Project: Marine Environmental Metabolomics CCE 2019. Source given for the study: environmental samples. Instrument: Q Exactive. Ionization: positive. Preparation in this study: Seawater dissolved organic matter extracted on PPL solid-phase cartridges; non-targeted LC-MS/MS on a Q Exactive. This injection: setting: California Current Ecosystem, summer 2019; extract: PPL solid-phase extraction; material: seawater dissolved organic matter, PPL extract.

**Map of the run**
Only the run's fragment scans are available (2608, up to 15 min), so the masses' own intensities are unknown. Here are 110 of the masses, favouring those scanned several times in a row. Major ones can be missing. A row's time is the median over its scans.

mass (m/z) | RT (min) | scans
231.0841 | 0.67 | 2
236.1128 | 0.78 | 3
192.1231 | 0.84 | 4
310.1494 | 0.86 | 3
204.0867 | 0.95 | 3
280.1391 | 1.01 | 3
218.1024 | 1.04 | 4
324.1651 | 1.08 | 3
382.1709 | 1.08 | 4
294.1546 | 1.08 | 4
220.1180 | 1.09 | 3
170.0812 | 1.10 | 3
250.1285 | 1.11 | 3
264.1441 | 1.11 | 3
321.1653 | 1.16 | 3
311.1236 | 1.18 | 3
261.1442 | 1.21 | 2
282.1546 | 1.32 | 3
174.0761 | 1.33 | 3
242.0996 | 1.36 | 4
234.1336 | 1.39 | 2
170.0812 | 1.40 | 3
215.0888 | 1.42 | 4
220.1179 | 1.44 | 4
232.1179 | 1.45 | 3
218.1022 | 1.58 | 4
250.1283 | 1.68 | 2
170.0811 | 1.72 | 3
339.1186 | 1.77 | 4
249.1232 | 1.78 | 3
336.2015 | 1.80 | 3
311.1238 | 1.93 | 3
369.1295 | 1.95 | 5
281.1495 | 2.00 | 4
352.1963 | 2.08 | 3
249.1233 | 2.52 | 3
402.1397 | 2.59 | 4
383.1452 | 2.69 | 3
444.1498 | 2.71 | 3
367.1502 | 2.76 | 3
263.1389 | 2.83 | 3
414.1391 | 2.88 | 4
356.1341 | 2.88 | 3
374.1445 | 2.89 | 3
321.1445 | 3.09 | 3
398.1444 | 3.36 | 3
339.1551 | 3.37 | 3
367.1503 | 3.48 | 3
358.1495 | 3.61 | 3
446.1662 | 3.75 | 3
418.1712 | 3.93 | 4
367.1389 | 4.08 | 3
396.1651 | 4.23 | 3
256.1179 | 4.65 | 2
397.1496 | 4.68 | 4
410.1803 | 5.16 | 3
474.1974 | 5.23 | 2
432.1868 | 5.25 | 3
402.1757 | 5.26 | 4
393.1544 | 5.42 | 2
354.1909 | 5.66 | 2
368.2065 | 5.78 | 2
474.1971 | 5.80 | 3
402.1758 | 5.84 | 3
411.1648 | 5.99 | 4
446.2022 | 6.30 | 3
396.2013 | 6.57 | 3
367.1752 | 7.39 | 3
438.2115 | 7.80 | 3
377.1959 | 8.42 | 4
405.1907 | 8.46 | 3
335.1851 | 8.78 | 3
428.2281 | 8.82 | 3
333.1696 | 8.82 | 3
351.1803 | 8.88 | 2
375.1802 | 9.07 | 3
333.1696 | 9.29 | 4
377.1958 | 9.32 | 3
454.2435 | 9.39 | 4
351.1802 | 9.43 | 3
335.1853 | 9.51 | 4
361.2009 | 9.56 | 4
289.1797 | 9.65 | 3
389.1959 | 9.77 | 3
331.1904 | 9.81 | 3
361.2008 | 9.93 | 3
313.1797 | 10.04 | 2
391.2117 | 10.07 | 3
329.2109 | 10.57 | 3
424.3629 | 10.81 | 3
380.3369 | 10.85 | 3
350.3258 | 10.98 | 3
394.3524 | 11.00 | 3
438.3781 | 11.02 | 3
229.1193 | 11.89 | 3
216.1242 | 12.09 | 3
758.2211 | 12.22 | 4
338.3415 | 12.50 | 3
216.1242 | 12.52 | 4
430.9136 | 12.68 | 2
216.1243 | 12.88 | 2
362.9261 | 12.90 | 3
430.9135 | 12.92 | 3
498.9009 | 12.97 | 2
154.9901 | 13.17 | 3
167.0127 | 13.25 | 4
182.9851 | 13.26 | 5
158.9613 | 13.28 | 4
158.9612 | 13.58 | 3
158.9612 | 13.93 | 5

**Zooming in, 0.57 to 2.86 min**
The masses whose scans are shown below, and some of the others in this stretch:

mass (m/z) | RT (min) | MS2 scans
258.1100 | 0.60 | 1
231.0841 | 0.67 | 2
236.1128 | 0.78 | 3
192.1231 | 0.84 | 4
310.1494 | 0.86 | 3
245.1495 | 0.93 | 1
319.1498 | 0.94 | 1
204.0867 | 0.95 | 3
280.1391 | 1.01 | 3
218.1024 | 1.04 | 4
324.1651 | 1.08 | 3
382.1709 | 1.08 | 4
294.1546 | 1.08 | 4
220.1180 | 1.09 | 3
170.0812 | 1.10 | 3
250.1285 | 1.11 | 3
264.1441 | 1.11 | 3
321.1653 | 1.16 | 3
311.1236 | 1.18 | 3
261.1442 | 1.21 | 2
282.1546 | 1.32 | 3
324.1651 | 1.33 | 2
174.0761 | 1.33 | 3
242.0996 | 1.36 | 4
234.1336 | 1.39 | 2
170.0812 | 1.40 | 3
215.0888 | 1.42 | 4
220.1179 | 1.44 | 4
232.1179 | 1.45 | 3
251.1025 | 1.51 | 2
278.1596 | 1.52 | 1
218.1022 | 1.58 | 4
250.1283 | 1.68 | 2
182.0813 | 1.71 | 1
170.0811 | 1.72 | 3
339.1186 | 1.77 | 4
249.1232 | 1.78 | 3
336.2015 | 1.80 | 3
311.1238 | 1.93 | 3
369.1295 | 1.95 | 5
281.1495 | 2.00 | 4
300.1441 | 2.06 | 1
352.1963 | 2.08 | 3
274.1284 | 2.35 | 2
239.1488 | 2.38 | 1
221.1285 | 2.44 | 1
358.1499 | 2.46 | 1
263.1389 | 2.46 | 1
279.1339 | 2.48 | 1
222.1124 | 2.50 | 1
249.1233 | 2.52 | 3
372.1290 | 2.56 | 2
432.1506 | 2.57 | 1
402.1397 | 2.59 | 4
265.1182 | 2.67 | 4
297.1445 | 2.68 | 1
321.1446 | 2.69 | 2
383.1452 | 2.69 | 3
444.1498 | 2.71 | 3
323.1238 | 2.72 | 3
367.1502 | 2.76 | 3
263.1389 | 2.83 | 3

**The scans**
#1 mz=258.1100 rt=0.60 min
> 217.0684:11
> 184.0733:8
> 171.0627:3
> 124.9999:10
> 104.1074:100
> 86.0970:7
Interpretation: The ion is C8H21NO6P+. Confidence 1.00.
Assigned peaks:
86.0970: C5H12N+
104.1074: C5H14NO+
124.9999: C2H6O4P+
184.0733: C5H15NO4P+ loss of C3H6O2

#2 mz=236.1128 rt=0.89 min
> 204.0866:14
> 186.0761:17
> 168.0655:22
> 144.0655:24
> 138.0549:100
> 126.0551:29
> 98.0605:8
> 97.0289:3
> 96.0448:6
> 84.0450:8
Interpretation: [M+H]+, C9H17NO6, COC1OC(CO)C(O)C(O)C1NC(C)=O, Methyl 2-acetamido-2-deoxy-beta-D-glucopyranoside [level 2]. (Organic oxygen compounds / Organooxygen compounds).
Assigned peaks:
84.0450: C4H6NO+
96.0448: C5H6NO+
126.0551: C6H8NO2+
138.0549: C7H8NO2+
144.0655: C6H10NO3+ loss of C3H8O3
168.0655: C8H10NO3+
186.0761: C8H12NO4+
204.0866: C8H14NO5+ HexNAc oxonium

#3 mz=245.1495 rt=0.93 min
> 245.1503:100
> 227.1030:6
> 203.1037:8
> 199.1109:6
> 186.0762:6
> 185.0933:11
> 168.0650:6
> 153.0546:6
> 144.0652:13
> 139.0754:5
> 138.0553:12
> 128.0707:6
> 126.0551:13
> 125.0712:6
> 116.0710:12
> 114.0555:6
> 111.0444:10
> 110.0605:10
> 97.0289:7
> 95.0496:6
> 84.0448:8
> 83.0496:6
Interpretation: The ion is C11H21N2O4+. Confidence 0.99.
Assigned peaks:
83.0496: C5H7O+
84.0448: C4H6NO+
95.0496: C6H7O+
97.0289: C5H5O2+
110.0605: C6H8NO+
111.0444: C6H7O2+
114.0555: C5H8NO2+
116.0710: C5H10NO2+
125.0712: C6H9N2O+
126.0551: C6H8NO2+
128.0707: C6H10NO2+
139.0754: C8H11O2+
144.0652: C6H10NO3+
153.0546: C8H9O3+
168.0650: C8H10NO3+
185.0933: C8H13N2O3+ loss of C3H8O
186.0762: C8H12NO4+ loss of C3H9N
203.1037: C8H15N2O4+ loss of C3H6
245.1503: C11H21N2O4+ (precursor)

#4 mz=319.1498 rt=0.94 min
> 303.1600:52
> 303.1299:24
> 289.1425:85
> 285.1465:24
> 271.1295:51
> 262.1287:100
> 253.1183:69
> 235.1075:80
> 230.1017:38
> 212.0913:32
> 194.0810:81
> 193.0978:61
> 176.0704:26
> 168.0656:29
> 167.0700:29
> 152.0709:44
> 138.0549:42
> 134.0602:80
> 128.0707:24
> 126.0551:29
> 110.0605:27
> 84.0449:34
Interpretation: Tentative composition C13H23N2O7+. Confidence 0.58.
Assigned peaks:
84.0449: C4H6NO+
110.0605: C6H8NO+
126.0551: C6H8NO2+
128.0707: C6H10NO2+
134.0602: C8H8NO+
138.0549: C7H8NO2+
152.0709: C8H10NO2+
167.0700: C9H11O3+
168.0656: C8H10NO3+
176.0704: C10H10NO2+
193.0978: C10H13N2O2+
194.0810: C10H12NO3+
212.0913: C10H14NO4+
235.1075: C12H15N2O3+
253.1183: C12H17N2O4+
262.1287: C11H20NO6+ loss of C2H3NO
271.1295: C12H19N2O5+ loss of CH4O2

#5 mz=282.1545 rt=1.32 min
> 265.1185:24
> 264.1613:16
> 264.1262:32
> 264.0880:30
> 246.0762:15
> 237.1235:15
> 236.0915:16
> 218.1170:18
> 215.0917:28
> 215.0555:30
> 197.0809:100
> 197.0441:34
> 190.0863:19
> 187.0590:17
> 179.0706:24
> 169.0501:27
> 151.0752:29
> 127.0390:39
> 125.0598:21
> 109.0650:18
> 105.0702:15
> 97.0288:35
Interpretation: The ion is C11H24NO7+. This ion alone may not settle the call. Confidence 0.93.
Assigned peaks:
97.0288: C5H5O2+
105.0702: C8H9+
109.0650: C7H9O+
125.0598: C7H9O2+
127.0390: C6H7O3+
151.0752: C9H11O2+
169.0501: C8H9O4+
179.0706: C10H11O3+
197.0809: C10H13O4+
215.0917: C10H15O5+

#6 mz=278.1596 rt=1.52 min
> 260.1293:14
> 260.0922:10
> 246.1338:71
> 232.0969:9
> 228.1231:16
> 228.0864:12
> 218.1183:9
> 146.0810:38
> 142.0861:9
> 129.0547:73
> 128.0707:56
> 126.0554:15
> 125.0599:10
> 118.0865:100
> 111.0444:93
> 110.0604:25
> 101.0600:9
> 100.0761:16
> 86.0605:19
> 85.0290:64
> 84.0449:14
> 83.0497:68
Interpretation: Lipid: CAR 5:0;O2 (C12H23NO6, [M+H]+). Only the carbons, unsaturation and extra oxygens of the chain are known.
Assigned peaks:
83.0497: C5H7O+
84.0449: C4H6NO+
85.0290: C4H5O2+
86.0605: C4H8NO+
100.0761: C5H10NO+
101.0600: C5H9O2+
110.0604: C6H8NO+
111.0444: C6H7O2+
118.0865: C5H12NO2+
125.0599: C7H9O2+
126.0554: C6H8NO2+
128.0707: C6H10NO2+
129.0547: C6H9O3+
142.0861: C7H12NO2+
146.0810: C6H12NO3+
228.1231: C11H18NO4+
246.1338: C11H20NO5+ loss of CH4O

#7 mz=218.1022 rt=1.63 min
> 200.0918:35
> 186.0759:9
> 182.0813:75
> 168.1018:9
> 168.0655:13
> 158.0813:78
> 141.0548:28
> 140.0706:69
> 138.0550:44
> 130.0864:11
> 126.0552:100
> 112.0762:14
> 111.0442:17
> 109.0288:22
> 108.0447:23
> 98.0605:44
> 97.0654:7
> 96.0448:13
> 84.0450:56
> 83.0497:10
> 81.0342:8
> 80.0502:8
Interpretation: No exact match. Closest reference: N-Acetyl-D-Mannosamine, CC(=O)NC(C=O)C(O)C(O)C(O)CO ([M+H-H2O]+ 204.0866), shifted by +14.0157 (+CH2). That gives C9H16NO5+. Treat the relationship as a lead only.
Assigned peaks:
80.0502: C5H6N+
81.0342: C5H5O+
83.0497: C5H7O+
84.0450: C4H6NO+
96.0448: C5H6NO+
97.0654: C6H9O+
98.0605: C5H8NO+
108.0447: C6H6NO+
109.0288: C6H5O2+
111.0442: C6H7O2+
112.0762: C6H10NO+
126.0552: C6H8NO2+ loss of C3H8O3
130.0864: C6H12NO2+ loss of C3H4O3
138.0550: C7H8NO2+
140.0706: C7H10NO2+ loss of C2H6O3
141.0548: C7H9O3+ loss of C2H7NO2
158.0813: C7H12NO3+ loss of C2H4O2
168.0655: C8H10NO3+
182.0813: C9H12NO3+ loss of 2 H2O
186.0759: C8H12NO4+ loss of CH4O
200.0918: C9H14NO4+ loss of H2O

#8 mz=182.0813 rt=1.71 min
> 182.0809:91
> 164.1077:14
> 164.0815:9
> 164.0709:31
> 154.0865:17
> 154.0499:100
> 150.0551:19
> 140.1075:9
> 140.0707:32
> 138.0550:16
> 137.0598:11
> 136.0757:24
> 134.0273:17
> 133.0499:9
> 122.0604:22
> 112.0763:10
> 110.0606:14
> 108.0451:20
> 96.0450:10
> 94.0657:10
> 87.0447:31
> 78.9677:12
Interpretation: The ion is C9H12NO3+. Confidence 1.00.
Assigned peaks:
87.0447: C4H7O2+ loss of C5H5NO
94.0657: C6H8N+ loss of C3H4O3
96.0450: C5H6NO+ loss of C4H6O2
108.0451: C6H6NO+ loss of C3H6O2
110.0606: C6H8NO+ loss of C3H4O2
112.0763: C6H10NO+ loss of C3H2O2
122.0604: C7H8NO+ loss of C2H4O2
136.0757: C8H10NO+ loss of CH2O2
137.0598: C8H9O2+ loss of CH3NO
138.0550: C7H8NO2+ loss of C2H4O
140.0707: C7H10NO2+ loss of C2H2O
150.0551: C8H8NO2+ loss of CH4O
154.0499: C7H8NO3+ loss of C2H4
154.0865: C8H12NO2+ loss of CO
164.0709: C9H10NO2+ loss of H2O
182.0809: C9H12NO3+ (precursor)

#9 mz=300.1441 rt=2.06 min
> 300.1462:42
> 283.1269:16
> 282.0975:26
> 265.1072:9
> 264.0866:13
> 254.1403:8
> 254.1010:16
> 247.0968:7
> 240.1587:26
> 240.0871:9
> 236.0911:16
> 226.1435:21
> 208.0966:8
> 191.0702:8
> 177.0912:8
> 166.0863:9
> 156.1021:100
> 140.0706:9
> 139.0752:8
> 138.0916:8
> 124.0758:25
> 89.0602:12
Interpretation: The ion is C14H22NO6+. Confidence 1.00.
Assigned peaks:
89.0602: C4H9O2+
124.0758: C7H10NO+
138.0916: C8H12NO+
139.0752: C8H11O2+
140.0706: C7H10NO2+
156.1021: C8H14NO2+
166.0863: C9H12NO2+
177.0912: C11H13O2+
191.0702: C11H11O3+
208.0966: C11H14NO3+ loss of C3H8O3
226.1435: C12H20NO3+ loss of C2H2O3
240.0871: C11H14NO5+ loss of C3H8O
247.0968: C14H15O4+ loss of 2 H2O + NH3
254.1403: C13H20NO4+ loss of CH2O2
265.1072: C14H17O5+ loss of H2O + NH3
300.1462: C14H22NO6+ (precursor)

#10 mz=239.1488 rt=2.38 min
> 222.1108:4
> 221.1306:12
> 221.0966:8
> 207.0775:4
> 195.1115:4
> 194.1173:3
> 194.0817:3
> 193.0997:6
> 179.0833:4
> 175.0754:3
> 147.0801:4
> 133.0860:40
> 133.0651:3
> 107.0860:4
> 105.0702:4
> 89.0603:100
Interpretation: The ion is C10H23O6+. Confidence 1.00. Class: Organooxygen compounds. Possibly formed in the source.
Assigned peaks:
89.0603: C4H9O2+
107.0860: C8H11+
133.0860: C6H13O3+

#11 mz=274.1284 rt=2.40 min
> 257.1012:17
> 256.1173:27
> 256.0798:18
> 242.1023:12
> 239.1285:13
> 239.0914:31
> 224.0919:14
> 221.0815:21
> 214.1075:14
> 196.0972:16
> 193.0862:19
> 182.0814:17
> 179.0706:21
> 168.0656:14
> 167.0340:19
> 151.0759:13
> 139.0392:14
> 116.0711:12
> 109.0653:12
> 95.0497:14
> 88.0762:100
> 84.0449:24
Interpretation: The ion is C12H20NO6+. Confidence 0.99.
Assigned peaks:
84.0449: C4H6NO+
88.0762: C4H10NO+
95.0497: C6H7O+
109.0653: C7H9O+
116.0711: C5H10NO2+
139.0392: C7H7O3+
151.0759: C9H11O2+
168.0656: C8H10NO3+
179.0706: C10H11O3+
182.0814: C9H12NO3+ loss of C3H8O3
193.0862: C11H13O3+
196.0972: C10H14NO3+ loss of C2H6O3
214.1075: C10H16NO4+ loss of C2H4O2
221.0815: C12H13O4+ loss of 2 H2O + NH3
224.0919: C11H14NO4+
239.0914: C12H15O5+ loss of H2O + NH3
242.1023: C11H16NO5+ loss of CH4O

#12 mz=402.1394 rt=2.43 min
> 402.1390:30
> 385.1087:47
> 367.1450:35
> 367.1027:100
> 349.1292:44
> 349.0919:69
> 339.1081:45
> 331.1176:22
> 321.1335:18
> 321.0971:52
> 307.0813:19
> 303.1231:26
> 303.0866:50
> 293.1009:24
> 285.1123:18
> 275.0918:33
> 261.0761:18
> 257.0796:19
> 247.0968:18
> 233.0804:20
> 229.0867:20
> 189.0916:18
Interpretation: C17H24NO10+; most likely C17H20O10 as [M+NH4]+. No structure assigned. Confidence 0.94.
Assigned peaks:
189.0916: C12H13O2+
229.0867: C14H13O3+
247.0968: C14H15O4+
261.0761: C14H13O5+
275.0918: C15H15O5+
303.0866: C16H15O6+
307.0813: C15H15O7+
321.0971: C16H17O7+
339.1081: C16H19O8+ loss of CH5NO2
349.0919: C17H17O8+ loss of 2 H2O + NH3
367.1027: C17H19O9+ loss of H2O + NH3
402.1390: C17H24NO10+ (precursor)

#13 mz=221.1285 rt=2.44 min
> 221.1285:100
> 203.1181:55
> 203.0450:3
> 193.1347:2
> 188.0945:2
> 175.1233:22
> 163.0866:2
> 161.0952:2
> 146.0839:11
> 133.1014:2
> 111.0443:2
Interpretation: The ion is C12H17N2O2+. Confidence 1.00.
Assigned peaks:
146.0839: C9H10N2+•
175.1233: C11H15N2+ loss of CH2O2
203.1181: C12H15N2O+ loss of H2O
221.1285: C12H17N2O2+ (precursor)

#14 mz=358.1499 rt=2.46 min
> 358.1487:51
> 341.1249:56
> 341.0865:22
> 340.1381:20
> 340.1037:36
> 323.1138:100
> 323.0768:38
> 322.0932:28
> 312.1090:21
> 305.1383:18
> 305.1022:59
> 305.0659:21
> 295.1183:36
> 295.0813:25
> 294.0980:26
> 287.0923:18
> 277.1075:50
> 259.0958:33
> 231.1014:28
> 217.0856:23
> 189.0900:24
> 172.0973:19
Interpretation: The ion is C16H24NO8+. Confidence 1.00.
Assigned peaks:
172.0973: C8H14NO3+
217.0856: C13H13O3+
231.1014: C14H15O3+
277.1075: C15H17O5+
287.0923: C16H15O5+
294.0980: C14H16NO6+
295.0813: C14H15O7+
295.1183: C15H19O6+ loss of CH5NO2
305.1022: C16H17O6+ loss of 2 H2O + NH3
312.1090: C14H18NO7+ loss of C2H6O
323.1138: C16H19O7+ loss of H2O + NH3
341.1249: C16H21O8+ loss of NH3
358.1487: C16H24NO8+ (precursor)

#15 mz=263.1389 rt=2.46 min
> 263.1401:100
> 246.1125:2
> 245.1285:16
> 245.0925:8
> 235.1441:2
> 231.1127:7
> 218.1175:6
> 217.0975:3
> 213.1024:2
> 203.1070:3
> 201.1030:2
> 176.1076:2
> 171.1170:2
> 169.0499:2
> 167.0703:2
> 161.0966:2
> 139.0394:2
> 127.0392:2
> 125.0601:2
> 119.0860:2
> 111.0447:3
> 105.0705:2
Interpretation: The ion is C14H19N2O3+. Confidence 0.98.
Assigned peaks:
105.0705: C8H9+
111.0447: C6H7O2+
119.0860: C9H11+
125.0601: C7H9O2+
127.0392: C6H7O3+
139.0394: C7H7O3+
161.0966: C11H13O+
167.0703: C9H11O3+ loss of C5H8N2
171.1170: C13H15+ loss of CH4N2O3
176.1076: C11H14NO+ loss of C3H5NO2
201.1030: C12H13N2O+ loss of C2H6O2
203.1070: C13H15O2+ loss of CH4N2O
213.1024: C13H13N2O+
217.0975: C12H13N2O2+ loss of C2H6O
218.1175: C13H16NO2+ loss of CH3NO
231.1127: C13H15N2O2+ loss of CH4O
235.1441: C13H19N2O2+ loss of CO
245.1285: C14H17N2O2+ loss of H2O
246.1125: C14H16NO3+ loss of NH3
263.1401: C14H19N2O3+ (precursor)

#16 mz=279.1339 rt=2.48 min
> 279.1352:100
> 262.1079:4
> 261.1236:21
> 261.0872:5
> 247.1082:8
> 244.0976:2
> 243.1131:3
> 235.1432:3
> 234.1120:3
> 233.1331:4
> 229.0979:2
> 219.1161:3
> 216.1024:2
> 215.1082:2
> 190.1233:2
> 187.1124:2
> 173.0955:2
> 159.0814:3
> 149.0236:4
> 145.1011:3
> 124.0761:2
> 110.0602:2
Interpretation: The ion is C14H19N2O4+. Confidence 0.95.
Assigned peaks:
110.0602: C6H8NO+
124.0761: C7H10NO+
145.1011: C11H13+
149.0236: C8H5O3+
159.0814: C11H11O+
187.1124: C13H15O+ loss of CH4N2O3
190.1233: C12H16NO+ loss of C2H3NO3
216.1024: C13H14NO2+ loss of CH5NO2
229.0979: C13H13N2O2+
243.1131: C14H15N2O2+ loss of 2 H2O
244.0976: C14H14NO3+ loss of H2O + NH3
247.1082: C13H15N2O3+ loss of CH4O
261.1236: C14H17N2O3+ loss of H2O
262.1079: C14H16NO4+ loss of NH3
279.1352: C14H19N2O4+ (precursor)

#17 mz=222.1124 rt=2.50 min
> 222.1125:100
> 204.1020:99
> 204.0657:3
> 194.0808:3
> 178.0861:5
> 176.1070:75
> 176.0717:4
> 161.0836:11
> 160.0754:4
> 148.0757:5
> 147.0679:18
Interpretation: C12H16NO3+; most likely C12H15NO3 as [M+H]+. No structure assigned. Confidence 0.92.
Assigned peaks:
147.0679: C9H9NO+•
148.0757: C9H10NO+ loss of C3H6O2
161.0836: C10H11NO+•
176.1070: C11H14NO+ loss of CH2O2
178.0861: C10H12NO2+ loss of C2H4O
204.1020: C12H14NO2+ loss of H2O
222.1125: C12H16NO3+ (precursor)

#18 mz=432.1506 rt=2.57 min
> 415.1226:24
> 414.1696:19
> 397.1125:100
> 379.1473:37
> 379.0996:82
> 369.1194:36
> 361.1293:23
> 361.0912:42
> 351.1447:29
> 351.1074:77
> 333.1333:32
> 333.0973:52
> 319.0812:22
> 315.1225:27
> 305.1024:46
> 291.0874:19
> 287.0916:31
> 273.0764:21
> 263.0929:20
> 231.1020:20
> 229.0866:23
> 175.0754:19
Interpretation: The ion is C18H26NO11+. Confidence 0.95.
Assigned peaks:
175.0754: C11H11O2+
229.0866: C14H13O3+
231.1020: C14H15O3+
263.0929: C14H15O5+
273.0764: C15H13O5+
287.0916: C16H15O5+
291.0874: C15H15O6+
305.1024: C16H17O6+
319.0812: C16H15O7+
333.0973: C17H17O7+
351.1074: C17H19O8+
369.1194: C17H21O9+ loss of CH5NO2
379.1473: C15H25NO10+•
397.1125: C18H21O10+ loss of H2O + NH3

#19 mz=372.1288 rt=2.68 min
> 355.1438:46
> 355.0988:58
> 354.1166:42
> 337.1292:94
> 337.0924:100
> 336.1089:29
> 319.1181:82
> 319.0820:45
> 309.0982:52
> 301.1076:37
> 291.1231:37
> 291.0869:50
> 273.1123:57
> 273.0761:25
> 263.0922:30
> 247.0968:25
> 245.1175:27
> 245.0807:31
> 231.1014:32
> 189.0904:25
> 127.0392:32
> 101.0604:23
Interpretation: The ion is C16H22NO9+. Confidence 1.00.
Assigned peaks:
101.0604: C5H9O2+
127.0392: C6H7O3+
231.1014: C14H15O3+
245.0807: C14H13O4+
245.1175: C15H17O3+
247.0968: C14H15O4+
263.0922: C14H15O5+
273.0761: C15H13O5+
291.0869: C15H15O6+
309.0982: C15H17O7+ loss of CH5NO2
319.0820: C16H15O7+ loss of 2 H2O + NH3
336.1089: C16H18NO7+ loss of 2 H2O
337.0924: C16H17O8+ loss of H2O + NH3

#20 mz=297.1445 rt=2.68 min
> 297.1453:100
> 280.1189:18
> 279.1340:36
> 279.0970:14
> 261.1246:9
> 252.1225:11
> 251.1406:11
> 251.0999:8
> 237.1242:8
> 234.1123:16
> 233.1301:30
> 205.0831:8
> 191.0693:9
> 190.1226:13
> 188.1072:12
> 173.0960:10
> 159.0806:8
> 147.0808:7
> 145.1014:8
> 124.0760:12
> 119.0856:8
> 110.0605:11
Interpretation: The ion is C14H21N2O5+. Confidence 0.99.
Assigned peaks:
110.0605: C6H8NO+
119.0856: C9H11+
124.0760: C7H10NO+
145.1014: C11H13+
147.0808: C10H11O+
159.0806: C11H11O+
188.1072: C12H14NO+
190.1226: C12H16NO+
205.0831: C7H13N2O5+ loss of C7H8
233.1301: C13H17N2O2+ loss of CH2O2 + H2O
234.1123: C13H16NO3+ loss of CH5NO2
237.1242: C12H17N2O3+ loss of C2H4O2
251.1406: C13H19N2O3+ loss of CH2O2
261.1246: C14H17N2O3+ loss of 2 H2O
279.1340: C14H19N2O4+ loss of H2O
280.1189: C14H18NO5+ loss of NH3
297.1453: C14H21N2O5+ (precursor)

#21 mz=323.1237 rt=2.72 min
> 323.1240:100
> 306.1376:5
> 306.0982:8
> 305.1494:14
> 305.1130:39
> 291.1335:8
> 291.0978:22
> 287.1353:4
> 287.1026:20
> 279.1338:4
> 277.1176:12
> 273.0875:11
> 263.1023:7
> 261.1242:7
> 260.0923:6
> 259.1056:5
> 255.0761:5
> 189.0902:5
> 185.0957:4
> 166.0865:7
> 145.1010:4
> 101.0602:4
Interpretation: The ion is C15H19N2O6+. Confidence 0.99.
Assigned peaks:
101.0602: C5H9O2+
145.1010: C11H13+
166.0865: C9H12NO2+
185.0957: C13H13O+
255.0761: C14H11N2O3+
259.1056: C11H17NO6+•
260.0923: C14H14NO4+ loss of CH5NO2
261.1242: C14H17N2O3+ loss of CH2O3
273.0875: C14H13N2O4+
279.1338: C14H19N2O4+ loss of CO2
287.1026: C15H15N2O4+ loss of 2 H2O
291.0978: C14H15N2O5+ loss of CH4O
305.1130: C15H17N2O5+ loss of H2O
306.0982: C15H16NO6+ loss of NH3
323.1240: C15H19N2O6+ (precursor)

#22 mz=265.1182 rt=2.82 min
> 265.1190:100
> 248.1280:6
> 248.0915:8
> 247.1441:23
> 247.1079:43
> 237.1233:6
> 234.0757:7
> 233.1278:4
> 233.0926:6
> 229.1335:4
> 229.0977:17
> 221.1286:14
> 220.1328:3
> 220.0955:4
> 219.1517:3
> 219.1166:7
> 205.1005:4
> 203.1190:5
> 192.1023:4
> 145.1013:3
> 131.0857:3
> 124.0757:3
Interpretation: The ion is C13H17N2O4+. Confidence 0.99.
Assigned peaks:
124.0757: C7H10NO+
131.0857: C10H11+
145.1013: C11H13+
192.1023: C11H14NO2+ loss of C2H3NO2
203.1190: C12H15N2O+ loss of CH2O3
221.1286: C12H17N2O2+ loss of CO2
229.0977: C13H13N2O2+ loss of 2 H2O
233.0926: C12H13N2O3+ loss of CH4O
237.1233: C12H17N2O3+ loss of CO
247.1079: C13H15N2O3+ loss of H2O
248.0915: C13H14NO4+ loss of NH3
265.1190: C13H17N2O4+ (precursor)

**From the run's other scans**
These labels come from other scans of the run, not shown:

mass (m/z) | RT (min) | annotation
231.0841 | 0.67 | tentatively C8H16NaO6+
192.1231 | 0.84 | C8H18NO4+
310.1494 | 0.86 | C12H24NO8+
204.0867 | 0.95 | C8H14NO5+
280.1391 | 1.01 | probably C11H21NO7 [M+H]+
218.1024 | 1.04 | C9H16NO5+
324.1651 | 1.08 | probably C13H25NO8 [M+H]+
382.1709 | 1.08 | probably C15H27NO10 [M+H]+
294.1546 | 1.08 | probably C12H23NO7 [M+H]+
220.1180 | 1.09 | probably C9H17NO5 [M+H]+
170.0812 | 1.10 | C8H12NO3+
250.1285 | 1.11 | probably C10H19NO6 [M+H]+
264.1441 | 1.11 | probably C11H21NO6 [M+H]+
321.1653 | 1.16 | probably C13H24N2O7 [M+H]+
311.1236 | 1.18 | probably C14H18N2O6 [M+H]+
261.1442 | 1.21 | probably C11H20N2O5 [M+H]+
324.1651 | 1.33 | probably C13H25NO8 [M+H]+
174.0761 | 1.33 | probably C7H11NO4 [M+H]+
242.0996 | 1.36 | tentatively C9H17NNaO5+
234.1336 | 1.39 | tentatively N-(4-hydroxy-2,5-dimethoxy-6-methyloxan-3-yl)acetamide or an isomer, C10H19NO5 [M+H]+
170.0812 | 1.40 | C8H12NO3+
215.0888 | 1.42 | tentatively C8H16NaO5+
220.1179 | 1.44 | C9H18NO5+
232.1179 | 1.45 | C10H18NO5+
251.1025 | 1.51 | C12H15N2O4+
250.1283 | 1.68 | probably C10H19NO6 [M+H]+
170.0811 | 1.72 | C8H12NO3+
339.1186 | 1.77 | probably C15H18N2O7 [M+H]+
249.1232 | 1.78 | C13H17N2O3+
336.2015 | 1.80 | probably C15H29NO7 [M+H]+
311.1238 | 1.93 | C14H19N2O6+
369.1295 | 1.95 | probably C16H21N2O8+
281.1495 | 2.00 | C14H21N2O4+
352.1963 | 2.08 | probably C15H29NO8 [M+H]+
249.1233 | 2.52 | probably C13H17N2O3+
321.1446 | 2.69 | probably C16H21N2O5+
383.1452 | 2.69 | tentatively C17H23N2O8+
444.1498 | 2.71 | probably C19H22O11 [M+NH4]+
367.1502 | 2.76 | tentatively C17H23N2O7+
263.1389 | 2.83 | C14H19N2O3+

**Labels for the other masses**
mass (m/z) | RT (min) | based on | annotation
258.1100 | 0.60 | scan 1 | C8H21NO6P+
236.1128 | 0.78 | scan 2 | putatively Methyl 2-acetamido-2-deoxy-beta-D-glucopyranoside, C9H17NO6 [M+H]+
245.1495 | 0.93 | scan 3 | C11H21N2O4+
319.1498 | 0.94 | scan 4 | tentatively C13H23N2O7+
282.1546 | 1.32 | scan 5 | probably C11H24NO7+
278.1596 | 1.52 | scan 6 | CAR 5:0;O2, C12H23NO6 [M+H]+
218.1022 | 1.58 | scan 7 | C9H16NO5+
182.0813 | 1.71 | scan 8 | C9H12NO3+
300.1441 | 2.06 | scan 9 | C14H22NO6+
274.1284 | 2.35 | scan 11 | C12H20NO6+
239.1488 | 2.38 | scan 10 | C10H23O6+
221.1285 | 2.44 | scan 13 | C12H17N2O2+
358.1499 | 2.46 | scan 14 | C16H24NO8+
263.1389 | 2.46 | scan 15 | C14H19N2O3+
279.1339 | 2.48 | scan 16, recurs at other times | C14H19N2O4+ (perhaps background, or a peak's tail)
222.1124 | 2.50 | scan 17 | probably C12H15NO3 [M+H]+
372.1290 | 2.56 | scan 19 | C16H22NO9+
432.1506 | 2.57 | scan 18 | C18H26NO11+
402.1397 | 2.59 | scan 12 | probably C17H20O10 [M+NH4]+
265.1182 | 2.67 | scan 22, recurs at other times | C13H17N2O4+ (perhaps background, or a peak's tail)
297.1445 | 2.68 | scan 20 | C14H21N2O5+
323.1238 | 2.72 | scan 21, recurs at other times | C15H19N2O6+ (perhaps background, or a peak's tail)